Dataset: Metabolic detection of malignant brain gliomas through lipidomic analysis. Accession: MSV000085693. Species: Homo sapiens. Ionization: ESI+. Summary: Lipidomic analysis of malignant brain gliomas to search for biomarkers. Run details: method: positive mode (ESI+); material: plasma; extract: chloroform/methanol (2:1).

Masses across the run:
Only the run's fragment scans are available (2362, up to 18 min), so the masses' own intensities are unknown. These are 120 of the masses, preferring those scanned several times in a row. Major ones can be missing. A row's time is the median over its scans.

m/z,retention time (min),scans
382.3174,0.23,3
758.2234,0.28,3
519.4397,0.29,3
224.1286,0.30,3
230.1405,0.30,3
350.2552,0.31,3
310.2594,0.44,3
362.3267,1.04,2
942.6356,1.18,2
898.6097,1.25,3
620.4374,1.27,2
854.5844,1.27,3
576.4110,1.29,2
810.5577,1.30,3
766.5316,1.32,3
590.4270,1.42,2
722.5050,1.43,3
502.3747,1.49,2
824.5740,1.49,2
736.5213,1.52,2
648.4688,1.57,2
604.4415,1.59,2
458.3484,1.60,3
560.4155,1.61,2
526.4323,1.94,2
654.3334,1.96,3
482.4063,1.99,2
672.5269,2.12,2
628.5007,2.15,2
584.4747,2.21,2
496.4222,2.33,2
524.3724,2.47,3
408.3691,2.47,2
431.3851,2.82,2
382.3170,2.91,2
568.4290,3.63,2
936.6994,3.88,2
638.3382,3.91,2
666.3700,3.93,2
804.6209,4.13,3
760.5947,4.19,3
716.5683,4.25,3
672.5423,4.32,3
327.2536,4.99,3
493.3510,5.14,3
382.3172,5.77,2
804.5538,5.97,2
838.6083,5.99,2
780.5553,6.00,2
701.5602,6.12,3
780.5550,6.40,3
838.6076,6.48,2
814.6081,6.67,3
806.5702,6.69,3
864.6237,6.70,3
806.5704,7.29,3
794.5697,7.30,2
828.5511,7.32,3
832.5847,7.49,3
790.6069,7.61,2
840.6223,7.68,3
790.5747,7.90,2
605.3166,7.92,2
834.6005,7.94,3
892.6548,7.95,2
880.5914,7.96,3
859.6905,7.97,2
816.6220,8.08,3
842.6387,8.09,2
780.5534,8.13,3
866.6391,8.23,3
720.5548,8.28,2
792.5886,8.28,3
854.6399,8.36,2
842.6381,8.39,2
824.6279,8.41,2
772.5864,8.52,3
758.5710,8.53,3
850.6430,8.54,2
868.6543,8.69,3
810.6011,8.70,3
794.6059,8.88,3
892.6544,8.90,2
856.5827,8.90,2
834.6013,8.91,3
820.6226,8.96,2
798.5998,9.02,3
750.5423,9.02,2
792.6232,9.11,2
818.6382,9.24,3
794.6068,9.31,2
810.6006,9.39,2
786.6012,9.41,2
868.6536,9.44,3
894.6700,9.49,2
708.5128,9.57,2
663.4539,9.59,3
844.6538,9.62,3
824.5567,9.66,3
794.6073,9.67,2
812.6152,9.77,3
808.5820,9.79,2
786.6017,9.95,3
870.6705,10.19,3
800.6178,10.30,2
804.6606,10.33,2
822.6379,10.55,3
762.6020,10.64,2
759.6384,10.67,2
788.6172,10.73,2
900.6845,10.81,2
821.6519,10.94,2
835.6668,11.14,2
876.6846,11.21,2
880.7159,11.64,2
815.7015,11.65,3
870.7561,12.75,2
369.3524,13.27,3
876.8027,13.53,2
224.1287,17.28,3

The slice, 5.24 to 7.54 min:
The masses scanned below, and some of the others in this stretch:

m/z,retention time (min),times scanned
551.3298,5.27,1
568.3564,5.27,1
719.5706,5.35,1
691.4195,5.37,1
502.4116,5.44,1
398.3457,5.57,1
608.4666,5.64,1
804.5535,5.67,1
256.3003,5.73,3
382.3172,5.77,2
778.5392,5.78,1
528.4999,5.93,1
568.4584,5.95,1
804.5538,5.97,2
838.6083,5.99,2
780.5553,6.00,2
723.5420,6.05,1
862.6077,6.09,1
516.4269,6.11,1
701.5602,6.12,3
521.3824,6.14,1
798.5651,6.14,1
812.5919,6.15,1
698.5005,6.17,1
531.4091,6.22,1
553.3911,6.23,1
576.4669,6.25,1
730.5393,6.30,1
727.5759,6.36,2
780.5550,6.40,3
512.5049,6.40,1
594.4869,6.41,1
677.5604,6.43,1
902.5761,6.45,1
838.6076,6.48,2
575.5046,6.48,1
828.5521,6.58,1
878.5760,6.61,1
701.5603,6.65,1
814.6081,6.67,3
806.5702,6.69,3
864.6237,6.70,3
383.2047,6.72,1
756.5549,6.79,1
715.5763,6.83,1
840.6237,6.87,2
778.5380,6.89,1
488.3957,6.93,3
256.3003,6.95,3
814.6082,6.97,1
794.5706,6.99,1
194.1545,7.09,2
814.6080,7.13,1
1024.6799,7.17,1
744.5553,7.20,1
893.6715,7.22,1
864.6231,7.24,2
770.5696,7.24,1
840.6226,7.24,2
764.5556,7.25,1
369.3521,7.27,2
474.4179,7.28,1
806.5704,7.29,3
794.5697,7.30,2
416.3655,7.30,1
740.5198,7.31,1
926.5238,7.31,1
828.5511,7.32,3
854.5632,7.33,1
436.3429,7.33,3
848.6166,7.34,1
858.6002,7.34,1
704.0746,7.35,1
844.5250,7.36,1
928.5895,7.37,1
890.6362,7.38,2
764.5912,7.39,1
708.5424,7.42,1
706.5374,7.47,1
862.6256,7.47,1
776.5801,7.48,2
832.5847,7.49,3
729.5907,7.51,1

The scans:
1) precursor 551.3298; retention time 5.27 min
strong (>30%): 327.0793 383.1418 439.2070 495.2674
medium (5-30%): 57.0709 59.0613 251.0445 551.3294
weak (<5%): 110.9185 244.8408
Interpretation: [M+H]+ of C34H47O4P; best candidate, uncertain: bis(2,4-ditert-butylphenyl) phenyl phosphate, CC(C)(C)c1ccc(OP(=O)(Oc2ccccc2)Oc2ccc(C(C)(C)C)cc2C(C)(C)C)c(C(C)(C)C)c1. Confidence 0.68. Likely class: Organic phosphoric acids and derivatives.
Chance of each structure for C34H47O4P [M+H]+:
0.68 bis(2,4-ditert-butylphenyl) phenyl phosphate, CC(C)(C)c1ccc(OP(=O)(Oc2ccccc2)Oc2ccc(C(C)(C)C)cc2C(C)(C)C)c(C(C)(C)C)c1
0.32 other
Peak formulas, by exact mass:
551.3294 precursor
495.2674 C30H40O4P+ (C4H8 lost)
439.2070 C26H32O4P+
383.1418 C22H24O4P+
327.0793 C18H16O4P+
57.0709 C4H9+

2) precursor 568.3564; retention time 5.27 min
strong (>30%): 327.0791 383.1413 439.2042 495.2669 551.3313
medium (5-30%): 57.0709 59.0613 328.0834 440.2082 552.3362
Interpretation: Appears at about the same time as scan 1, and together they fit one molecule, C34H47O4P, as [M+H]+ there and [M+NH4]+ here. That would make the ion C34H51NO4P+.
Chance of each structure for C34H47O4P [M+NH4]+:
0.44 bis(2,4-ditert-butylphenyl) phenyl phosphate, CC(C)(C)c1ccc(OP(=O)(Oc2ccccc2)Oc2ccc(C(C)(C)C)cc2C(C)(C)C)c(C(C)(C)C)c1
0.04 CC(C)(C)c1ccc(OP(=O)(Oc2ccc(C(C)(C)C)cc2)Oc2ccc(C(C)(C)C)cc2C(C)(C)C)cc1 (in silico)
0.52 other
Peak formulas, by exact mass:
551.3313 C34H48O4P+ (NH3 lost)
495.2669 C30H40O4P+ (C4H11N lost)
439.2042 C26H32O4P+
383.1413 C22H24O4P+
327.0791 C18H16O4P+
57.0709 C4H9+

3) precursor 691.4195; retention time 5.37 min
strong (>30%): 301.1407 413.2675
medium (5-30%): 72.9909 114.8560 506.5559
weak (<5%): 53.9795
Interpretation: Ion formula probably C40H60NaO8+. Confidence 0.65.
Peak formulas, by exact mass:
413.2675 C24H38NaO4+

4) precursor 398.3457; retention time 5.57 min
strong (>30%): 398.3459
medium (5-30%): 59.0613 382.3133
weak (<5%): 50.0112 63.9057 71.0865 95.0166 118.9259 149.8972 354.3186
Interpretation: Small ions: 71.0865 C5H11+, 59.0613 C2H7N2+.

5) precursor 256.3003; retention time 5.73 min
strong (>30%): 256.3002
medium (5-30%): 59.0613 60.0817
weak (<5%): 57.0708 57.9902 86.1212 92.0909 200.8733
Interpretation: Likely formula C17H38N ([M]+, ion C17H38N+).

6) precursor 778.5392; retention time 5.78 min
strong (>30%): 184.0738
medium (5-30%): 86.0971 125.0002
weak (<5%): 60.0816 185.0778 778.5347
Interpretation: Fragments are those of a phosphatidylcholine. Mass fits PC 36:6, C44H76NO8P, as [M+H]+.
Peak formulas, by exact mass:
778.5347 precursor
184.0738 C5H15NO4P+
125.0002 C2H6O4P+
86.0971 C5H12N+

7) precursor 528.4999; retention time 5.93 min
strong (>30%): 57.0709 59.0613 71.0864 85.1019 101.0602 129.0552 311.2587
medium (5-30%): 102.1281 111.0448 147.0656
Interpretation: Likely formula C32H62O4 ([M+NH4]+, ion C32H66NO4+). Confidence 0.91. Likely class: Fatty Acyls.
Chance of each structure for C32H62O4 [M+NH4]+:
0.16 bis(11-methyldodecyl) hexanedioate, CC(C)CCCCCCCCCCOC(=O)CCCCC(=O)OCCCCCCCCCCC(C)C
0.12 ditridecyl hexanedioate, CCCCCCCCCCCCCOC(=O)CCCCC(=O)OCCCCCCCCCCCCC
0.72 other
Peak formulas, by exact mass:
147.0656 C6H11O4+
129.0552 C6H9O3+
111.0448 C6H7O2+
101.0602 C5H9O2+
85.1019 C6H13+
71.0864 C5H11+
57.0709 C4H9+

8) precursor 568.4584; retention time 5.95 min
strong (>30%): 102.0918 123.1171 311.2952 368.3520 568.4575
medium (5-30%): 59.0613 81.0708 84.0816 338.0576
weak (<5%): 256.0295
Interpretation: Likely formula C33H61NO6 ([M+H]+, ion C33H62NO6+). Confidence 0.96. Likely class: Fatty Acyls.
Chance of each structure for C33H61NO6 [M+H]+:
0.22 CCCCCCCCCCCCCCCCCC(=O)OCCN1C(C)(C)CC(OC(=O)CCC(=O)O)CC1(C)C (in silico)
0.78 other
Peak formulas, by exact mass:
568.4575 precursor
311.2952 C20H39O2+
123.1171 C9H15+
102.0918 C5H12NO+
84.0816 C5H10N+
81.0708 C6H9+

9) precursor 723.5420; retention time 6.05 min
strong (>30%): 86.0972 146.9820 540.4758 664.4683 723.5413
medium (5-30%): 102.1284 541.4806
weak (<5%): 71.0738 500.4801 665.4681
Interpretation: [M+Na]+ of SM 34:2;O2, C39H77N2O6P. Confidence 0.96.
Peak formulas, by exact mass:
723.5413 precursor
664.4683 C36H68NNaO6P+ (C3H9N lost)
540.4758 C34H63NNaO2+
146.9820 C2H5NaO4P+
102.1284 C6H16N+
86.0972 C5H12N+

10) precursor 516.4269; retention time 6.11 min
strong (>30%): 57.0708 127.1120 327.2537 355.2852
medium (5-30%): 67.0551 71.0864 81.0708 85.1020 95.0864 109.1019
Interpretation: Ion formula C29H58NO6+; adduct and structure open. Confidence 1.00. Likely class: Glycerolipids.
Peak formulas, by exact mass:
355.2852 C21H39O4+
327.2537 C19H35O4+
127.1120 C8H15O+
109.1019 C8H13+
95.0864 C7H11+
85.1020 C6H13+
81.0708 C6H9+
71.0864 C5H11+
67.0551 C5H7+
57.0708 C4H9+

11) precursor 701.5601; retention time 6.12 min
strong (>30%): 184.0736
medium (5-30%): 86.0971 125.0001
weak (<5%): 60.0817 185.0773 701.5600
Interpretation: Appears at about the same time as scan 9, and the two masses fit one molecule, C39H77N2O6P, as [M+Na]+ there and [M+H]+ here. Lipid: SM 34:2;O2 (C39H77N2O6P, [M+H]+).
Peak formulas, by exact mass:
701.5600 precursor
184.0736 C5H15NO4P+
125.0001 C2H6O4P+
86.0971 C5H12N+

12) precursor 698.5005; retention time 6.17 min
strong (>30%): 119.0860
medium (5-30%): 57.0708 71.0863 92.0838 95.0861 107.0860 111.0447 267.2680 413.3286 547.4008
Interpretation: Likely formula C42H64O7 ([M+NH4]+, ion C42H68NO7+). Confidence 0.89.
Chance of each structure for C42H64O7 [M+NH4]+:
0.47 CCCCCCCCCCCCCCCCCC(=O)OCC(O)C1OC(c2ccc(C)c(C)c2)OC2COC(c3ccc(C)c(C)c3)OC21
0.53 other
Peak formulas, by exact mass:
547.4008 C33H55O6+
413.3286 C24H45O5+
119.0860 C9H11+
111.0447 C6H7O2+
107.0860 C8H11+
95.0861 C7H11+
71.0863 C5H11+
57.0708 C4H9+

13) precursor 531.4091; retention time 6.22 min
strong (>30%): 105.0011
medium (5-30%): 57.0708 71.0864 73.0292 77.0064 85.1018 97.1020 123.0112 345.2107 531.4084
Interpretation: Level 3: C30H58O5S | [M+H]+ | CCCCCCCCCCCCOC(=O)CCSCCC(=O)OCCCCCCC(O)CCCCC or isomer Branching and double-bond position are not determined by this spectrum. Class: Carboxylic acids and derivatives.
Peak formulas, by exact mass:
531.4084 precursor
345.2107 C18H33O4S+
123.0112 C3H7O3S+
105.0011 C3H5O2S+
97.1020 C7H13+
85.1018 C6H13+
77.0064 C2H5OS+
73.0292 C3H5O2+
71.0864 C5H11+

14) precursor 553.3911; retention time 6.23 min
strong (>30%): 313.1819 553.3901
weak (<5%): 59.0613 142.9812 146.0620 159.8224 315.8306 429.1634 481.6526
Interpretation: Comes out with scan 13, and together they fit one molecule, C30H58O5S, as [M+H]+ there and [M+Na]+ here. So this ion is probably C30H58NaO5S+.
Chance of each structure for C30H58O5S [M+Na]+:
0.24 Didodecyl 3,3'-sulphinylbispropionate, CCCCCCCCCCCCOC(=O)CC[S+]([O-])CCC(=O)OCCCCCCCCCCCC
0.76 other
Peak formulas, by exact mass:
553.3901 precursor
313.1819 C15H30NaO3S+
142.9812 C5H3O3S+

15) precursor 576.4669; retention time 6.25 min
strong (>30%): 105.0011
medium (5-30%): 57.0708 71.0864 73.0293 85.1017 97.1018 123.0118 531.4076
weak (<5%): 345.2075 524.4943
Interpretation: Likely formula C32H62O5S ([M+NH4]+, ion C32H66NO5S+). Confidence 0.89. Likely class: Carboxylic acids and derivatives.
Chance of each structure for C32H62O5S [M+NH4]+:
0.20 CCCCCCCCCCCCCCOC(=O)CCS(=O)CCC(=O)OCCCCCCCCCCCC (in silico)
0.80 other
Peak formulas, by exact mass:
123.0118 C3H7O3S+
105.0011 C3H5O2S+
97.1018 C7H13+
85.1017 C6H13+
73.0293 C3H5O2+
71.0864 C5H11+
57.0708 C4H9+

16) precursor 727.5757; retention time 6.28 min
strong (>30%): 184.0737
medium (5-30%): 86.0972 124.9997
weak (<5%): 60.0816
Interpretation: Fragments are those of a sphingomyelin. Mass fits SM 36:3;O2, C41H79N2O6P, as [M+H]+.
Peak formulas, by exact mass:
184.0737 C5H15NO4P+
86.0972 C5H12N+

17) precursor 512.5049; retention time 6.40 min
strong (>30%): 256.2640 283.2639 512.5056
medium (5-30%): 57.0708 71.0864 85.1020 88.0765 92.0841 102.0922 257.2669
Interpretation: Ion formula C32H66NO3+; adduct and structure open. Confidence 0.99. Likely class: Fatty Acyls.
Peak formulas, by exact mass:
512.5056 precursor
283.2639 C18H35O2+
256.2640 C16H34NO+
85.1020 C6H13+
71.0864 C5H11+
57.0708 C4H9+

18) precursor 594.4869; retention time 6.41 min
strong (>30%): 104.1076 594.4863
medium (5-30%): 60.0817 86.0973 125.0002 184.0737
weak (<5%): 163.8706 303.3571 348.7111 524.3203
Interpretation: Likely formula C32H68NO6P ([M+H]+, ion C32H69NO6P+). Confidence 0.93. Likely class: Glycerophospholipids.
Peak formulas, by exact mass:
594.4863 precursor
184.0737 C5H15NO4P+
125.0002 C2H6O4P+
104.1076 C5H14NO+
86.0973 C5H12N+
60.0817 C3H10N+

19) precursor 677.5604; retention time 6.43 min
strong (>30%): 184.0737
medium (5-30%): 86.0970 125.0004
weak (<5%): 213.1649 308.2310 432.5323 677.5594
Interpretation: [M+H]+ of SM 32:0;O2, C37H77N2O6P (rule-based lipid annotation).
Peak formulas, by exact mass:
677.5594 precursor
184.0737 C5H15NO4P+
125.0004 C2H6O4P+
86.0970 C5H12N+

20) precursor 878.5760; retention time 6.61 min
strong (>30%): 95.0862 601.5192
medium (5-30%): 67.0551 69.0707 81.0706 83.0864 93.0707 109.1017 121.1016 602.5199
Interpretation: Ion formula C45H85NO13P+; adduct and structure open.

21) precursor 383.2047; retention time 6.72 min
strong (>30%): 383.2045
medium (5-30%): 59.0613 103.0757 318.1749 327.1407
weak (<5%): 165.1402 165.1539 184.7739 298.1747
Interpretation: [M+Na]+ of C18H32O7; best candidate, uncertain: Tributyl citrate, CCCCOC(=O)CC(O)(CC(=O)OCCCC)C(=O)OCCCC.

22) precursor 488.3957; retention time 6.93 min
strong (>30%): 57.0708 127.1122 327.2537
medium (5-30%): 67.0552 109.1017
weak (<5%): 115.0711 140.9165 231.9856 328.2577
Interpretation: Ion formula probably C27H54NO6+.
Peak formulas, by exact mass:
327.2537 C19H35O4+
127.1122 C8H15O+
109.1017 C8H13+
67.0552 C5H7+
57.0708 C4H9+

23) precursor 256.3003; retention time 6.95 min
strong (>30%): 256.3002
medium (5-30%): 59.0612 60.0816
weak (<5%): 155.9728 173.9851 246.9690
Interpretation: Ion formula C17H38N+; adduct and structure open.

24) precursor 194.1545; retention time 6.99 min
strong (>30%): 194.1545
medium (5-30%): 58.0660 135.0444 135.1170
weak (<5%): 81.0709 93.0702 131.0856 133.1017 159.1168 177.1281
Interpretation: Likely formula C12H19NO ([M+H]+, ion C12H20NO+).

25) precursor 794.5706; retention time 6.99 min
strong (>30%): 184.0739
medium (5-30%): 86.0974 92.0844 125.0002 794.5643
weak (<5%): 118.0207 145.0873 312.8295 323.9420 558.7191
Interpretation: Ion formula probably C45H81NO8P+. Confidence 0.62.
Peak formulas, by exact mass:
184.0739 C5H15NO4P+
125.0002 C2H6O4P+
86.0974 C5H12N+

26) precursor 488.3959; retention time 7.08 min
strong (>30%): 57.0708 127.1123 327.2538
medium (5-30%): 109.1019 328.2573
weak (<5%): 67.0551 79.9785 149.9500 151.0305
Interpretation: Ion formula probably C27H54NO6+.
Peak formulas, by exact mass:
327.2538 C19H35O4+
127.1123 C8H15O+
109.1019 C8H13+
57.0708 C4H9+

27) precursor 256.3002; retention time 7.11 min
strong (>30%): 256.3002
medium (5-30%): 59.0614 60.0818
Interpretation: [M]+ of C17H38N; probably Trimethyltetradecylammonium, CCCCCCCCCCCCCC[N+](C)(C)C or a near isomer. Confidence 0.73. Likely class: Organonitrogen compounds. This scan alone may not settle the call.
Peak formulas, by exact mass:
256.3002 precursor
60.0818 C3H10N+

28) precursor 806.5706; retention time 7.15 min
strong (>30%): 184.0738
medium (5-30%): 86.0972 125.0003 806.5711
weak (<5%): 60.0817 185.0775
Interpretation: Level 3: PC 38:6 | C46H80NO8P | [M+H]+.
Peak formulas, by exact mass:
806.5711 precursor
184.0738 C5H15NO4P+
125.0003 C2H6O4P+
86.0972 C5H12N+

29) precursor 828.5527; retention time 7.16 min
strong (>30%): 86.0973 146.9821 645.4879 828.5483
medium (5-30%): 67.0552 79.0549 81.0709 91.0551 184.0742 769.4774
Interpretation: Elutes with scan 28, and together they fit one molecule, C46H80NO8P, as [M+H]+ there and [M+Na]+ here. From this scan alone: Small ions: 91.0551 C7H7+, 86.0973 C5H12N+, 81.0709 C6H9+, 79.0549 C6H7+, 67.0552 C5H7+.

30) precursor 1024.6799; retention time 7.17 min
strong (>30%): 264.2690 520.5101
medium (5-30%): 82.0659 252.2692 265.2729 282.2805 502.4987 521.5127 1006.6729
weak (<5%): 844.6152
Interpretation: Likely formula C52H97NO18 ([M+H]+, ion C52H98NO18+). Confidence 0.99. Likely class: Sphingolipids.
Chance of each structure for C52H97NO18 [M+H]+:
0.29 CCCCCCCCCCCCCC=CC(O)C(COC1OC(CO)C(OC2OC(CO)C(OC3OC(CO)C(O)C(O)C3O)C(O)C2O)C(O)C1O)NC(=O)CCCCCCCCCCCCCCC
0.09 iGb3Cer d18:1/16:0, CCCCCCCCCCCCCC=CC(O)C(COC1OC(CO)C(OC2OC(CO)C(O)C(OC3OC(CO)C(O)C(O)C3O)C2O)C(O)C1O)NC(=O)CCCCCCCCCCCCCCC
0.05 CCCCCCCCCCCCCC=CC(O)C(COC1OC(COC2OC(COC3OC(CO)C(O)C(O)C3O)C(O)C(O)C2O)C(O)C(O)C1O)NC(=O)CCCCCCCCCCCCCCC
0.57 other
Peak formulas, by exact mass:
1006.6729 C52H96NO17+ (H2O lost)
502.4987 C34H64NO+
282.2805 C18H36NO+
264.2690 C18H34N+
252.2692 C17H34N+
82.0659 C5H8N+

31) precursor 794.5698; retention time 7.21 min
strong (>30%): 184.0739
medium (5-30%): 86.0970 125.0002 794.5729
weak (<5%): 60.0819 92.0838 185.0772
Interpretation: Ion formula probably C45H81NO8P+. Confidence 0.62.
Peak formulas, by exact mass:
794.5729 precursor
184.0739 C5H15NO4P+
125.0002 C2H6O4P+
86.0970 C5H12N+

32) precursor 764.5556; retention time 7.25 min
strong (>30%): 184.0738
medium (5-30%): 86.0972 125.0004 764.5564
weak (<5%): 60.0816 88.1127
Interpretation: Probably PC O-36:6, C44H78NO7P, as [M+H]+. Confidence 0.89.
Peak formulas, by exact mass:
764.5564 precursor
184.0738 C5H15NO4P+
125.0004 C2H6O4P+
86.0972 C5H12N+

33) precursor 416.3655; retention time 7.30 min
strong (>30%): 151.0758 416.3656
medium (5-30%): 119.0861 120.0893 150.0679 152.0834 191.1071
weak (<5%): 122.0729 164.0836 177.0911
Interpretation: Small ions: 119.0861 C9H11+. Ranked ion formulas (unconfirmed): C24H51NO2P+ 0.10.

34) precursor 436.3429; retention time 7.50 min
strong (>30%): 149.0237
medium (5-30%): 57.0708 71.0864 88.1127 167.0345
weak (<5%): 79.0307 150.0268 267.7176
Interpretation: Likely formula C26H42O4 ([M+NH4]+, ion C26H46NO4+). Confidence 0.92. Likely class: Benzene and substituted derivatives.
Chance of each structure for C26H42O4 [M+NH4]+:
0.11 Dinonyl phthalate, CCCCCCCCCOC(=O)c1ccccc1C(=O)OCCCCCCCCC
0.05 Octyl decyl phthalate, CCCCCCCCCCOC(=O)c1ccccc1C(=O)OCCCCCCCC
0.04 1-O-heptyl 2-O-undecyl benzene-1,2-dicarboxylate, CCCCCCCCCCCOC(=O)c1ccccc1C(=O)OCCCCCCC
0.03 bis(2-ethylheptyl) benzene-1,2-dicarboxylate, CCCCCC(CC)COC(=O)c1ccccc1C(=O)OCC(CC)CCCCC
0.77 other
Peak formulas, by exact mass:
167.0345 C8H7O4+
149.0237 C8H5O3+
71.0864 C5H11+
57.0708 C4H9+

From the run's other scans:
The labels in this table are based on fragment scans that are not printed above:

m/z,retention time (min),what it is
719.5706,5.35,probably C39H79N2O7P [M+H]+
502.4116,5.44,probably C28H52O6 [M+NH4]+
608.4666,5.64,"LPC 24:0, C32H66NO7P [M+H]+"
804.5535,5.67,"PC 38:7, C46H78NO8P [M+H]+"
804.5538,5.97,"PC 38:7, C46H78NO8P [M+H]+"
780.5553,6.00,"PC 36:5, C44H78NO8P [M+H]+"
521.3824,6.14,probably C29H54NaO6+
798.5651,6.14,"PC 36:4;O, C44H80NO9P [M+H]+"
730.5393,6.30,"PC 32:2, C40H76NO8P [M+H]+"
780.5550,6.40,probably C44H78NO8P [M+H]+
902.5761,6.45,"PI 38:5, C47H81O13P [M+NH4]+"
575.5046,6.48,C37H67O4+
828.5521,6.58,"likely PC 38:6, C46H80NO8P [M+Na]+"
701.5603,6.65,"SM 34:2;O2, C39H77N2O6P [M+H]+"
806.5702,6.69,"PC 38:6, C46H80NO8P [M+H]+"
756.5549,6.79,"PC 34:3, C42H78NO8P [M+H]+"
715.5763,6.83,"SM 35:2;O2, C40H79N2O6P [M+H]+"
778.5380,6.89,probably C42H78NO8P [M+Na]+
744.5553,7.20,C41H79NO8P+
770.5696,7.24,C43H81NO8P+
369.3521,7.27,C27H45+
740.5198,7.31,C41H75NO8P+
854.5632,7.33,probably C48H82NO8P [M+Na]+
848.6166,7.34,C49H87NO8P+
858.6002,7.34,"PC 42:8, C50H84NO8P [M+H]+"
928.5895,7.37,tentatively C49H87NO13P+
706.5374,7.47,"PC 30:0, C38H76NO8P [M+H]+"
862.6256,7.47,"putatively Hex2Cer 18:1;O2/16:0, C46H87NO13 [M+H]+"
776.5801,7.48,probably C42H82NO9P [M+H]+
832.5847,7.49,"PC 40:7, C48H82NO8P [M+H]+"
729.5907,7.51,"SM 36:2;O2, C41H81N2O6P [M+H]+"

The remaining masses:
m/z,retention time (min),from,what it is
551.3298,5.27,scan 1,"tentatively bis(2,4-ditert-butylphenyl) phenyl phosphate, C34H47O4P [M+H]+, usually a lab contaminant"
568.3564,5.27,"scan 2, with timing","probably [M+NH4]+ of the molecule that gives 551.3298 (tentatively bis(2,4-ditert-butylphenyl) phenyl phosphate), usually a lab contaminant"
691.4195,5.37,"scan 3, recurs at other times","tentatively C40H60NaO8+ (perhaps background, or a peak's tail)"
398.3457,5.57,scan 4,no label
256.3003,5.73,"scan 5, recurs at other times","probably C17H38N [M]+ (perhaps background, or a peak's tail)"
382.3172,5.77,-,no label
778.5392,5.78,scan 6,"PC 36:6, C44H76NO8P [M+H]+"
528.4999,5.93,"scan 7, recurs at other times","probably C32H62O4 [M+NH4]+ (perhaps background, or a peak's tail)"
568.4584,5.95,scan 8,probably C33H61NO6 [M+H]+
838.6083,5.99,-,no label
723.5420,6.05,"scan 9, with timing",probably [M+Na]+ of the molecule that gives 701.5602 (SM 34:2;O2)
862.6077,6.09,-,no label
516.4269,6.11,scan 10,C29H58NO6+
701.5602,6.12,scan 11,"SM 34:2;O2, C39H77N2O6P [M+H]+"
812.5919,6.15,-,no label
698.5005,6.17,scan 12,probably C42H64O7 [M+NH4]+
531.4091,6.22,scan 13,"tentatively CCCCCCCCCCCCOC(=O)CCSCCC(=O)OCCCCCCC(O)CCCCC or an isomer, C30H58O5S [M+H]+, usually a lab contaminant"
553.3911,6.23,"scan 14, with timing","probably [M+Na]+ of the molecule that gives 531.4091 (tentatively CCCCCCCCCCCCOC(=O)CCSCCC(=O)OCCCCCCC(O)CCCCC or an isomer), usually a lab contaminant"
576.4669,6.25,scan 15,probably C32H62O5S [M+NH4]+
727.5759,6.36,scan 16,"SM 36:3;O2, C41H79N2O6P [M+H]+"
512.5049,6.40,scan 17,C32H66NO3+
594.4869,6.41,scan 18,probably C32H68NO6P [M+H]+
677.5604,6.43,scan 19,"SM 32:0;O2, C37H77N2O6P [M+H]+"
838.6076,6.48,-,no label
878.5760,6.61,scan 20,probably C45H85NO13P+
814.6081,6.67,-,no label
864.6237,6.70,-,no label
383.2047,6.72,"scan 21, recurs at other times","tentatively Tributyl citrate, C18H32O7 [M+Na]+, usually a lab contaminant (perhaps background, or a peak's tail)"
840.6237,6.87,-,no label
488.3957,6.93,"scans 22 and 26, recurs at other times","tentatively C27H54NO6+ (perhaps background, or a peak's tail)"
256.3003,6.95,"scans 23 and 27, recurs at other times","likely Trimethyltetradecylammonium or an isomer, C17H38N [M]+, usually a lab contaminant (perhaps background, or a peak's tail)"
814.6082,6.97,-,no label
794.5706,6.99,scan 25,tentatively C45H81NO8P+
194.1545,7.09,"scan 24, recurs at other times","probably C12H19NO [M+H]+ (perhaps background, or a peak's tail)"
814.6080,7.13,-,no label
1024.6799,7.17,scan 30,probably C52H97NO18 [M+H]+
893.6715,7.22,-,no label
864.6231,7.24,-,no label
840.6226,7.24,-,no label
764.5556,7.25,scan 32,"likely PC O-36:6, C44H78NO7P [M+H]+"
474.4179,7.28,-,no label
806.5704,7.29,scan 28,"PC 38:6, C46H80NO8P [M+H]+"
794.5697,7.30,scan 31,tentatively C45H81NO8P+
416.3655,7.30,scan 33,no label
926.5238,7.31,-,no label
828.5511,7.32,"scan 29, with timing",probably [M+Na]+ of the molecule that gives 806.5704 (PC 38:6)
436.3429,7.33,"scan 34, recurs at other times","probably C26H42O4 [M+NH4]+ (perhaps background, or a peak's tail)"
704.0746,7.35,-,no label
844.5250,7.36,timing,probably [M+K]+ of the molecule that gives 806.5704 (PC 38:6)
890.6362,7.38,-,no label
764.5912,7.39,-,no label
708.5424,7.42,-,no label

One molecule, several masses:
- At 5.27 min, 2 masses probably come from one molecule, tentatively bis(2,4-ditert-butylphenyl) phenyl phosphate (C34H47O4P), usually a lab contaminant: 551.3298 [M+H]+ and 568.3564 [M+NH4]+.
- At 6.12 min, 2 masses probably come from one molecule, SM 34:2;O2 (C39H77N2O6P): 701.5602 [M+H]+ and 723.5420 [M+Na]+.
- At 6.22 min, 2 masses probably come from one molecule, tentatively CCCCCCCCCCCCOC(=O)CCSCCC(=O)OCCCCCCC(O)CCCCC or an isomer (C30H58O5S), usually a lab contaminant: 531.4091 [M+H]+ and 553.3911 [M+Na]+.
- At 7.29 min, 3 masses probably come from one molecule, PC 38:6 (C46H80NO8P): 806.5704 [M+H]+, 828.5511 [M+Na]+ and 844.5250 [M+K]+.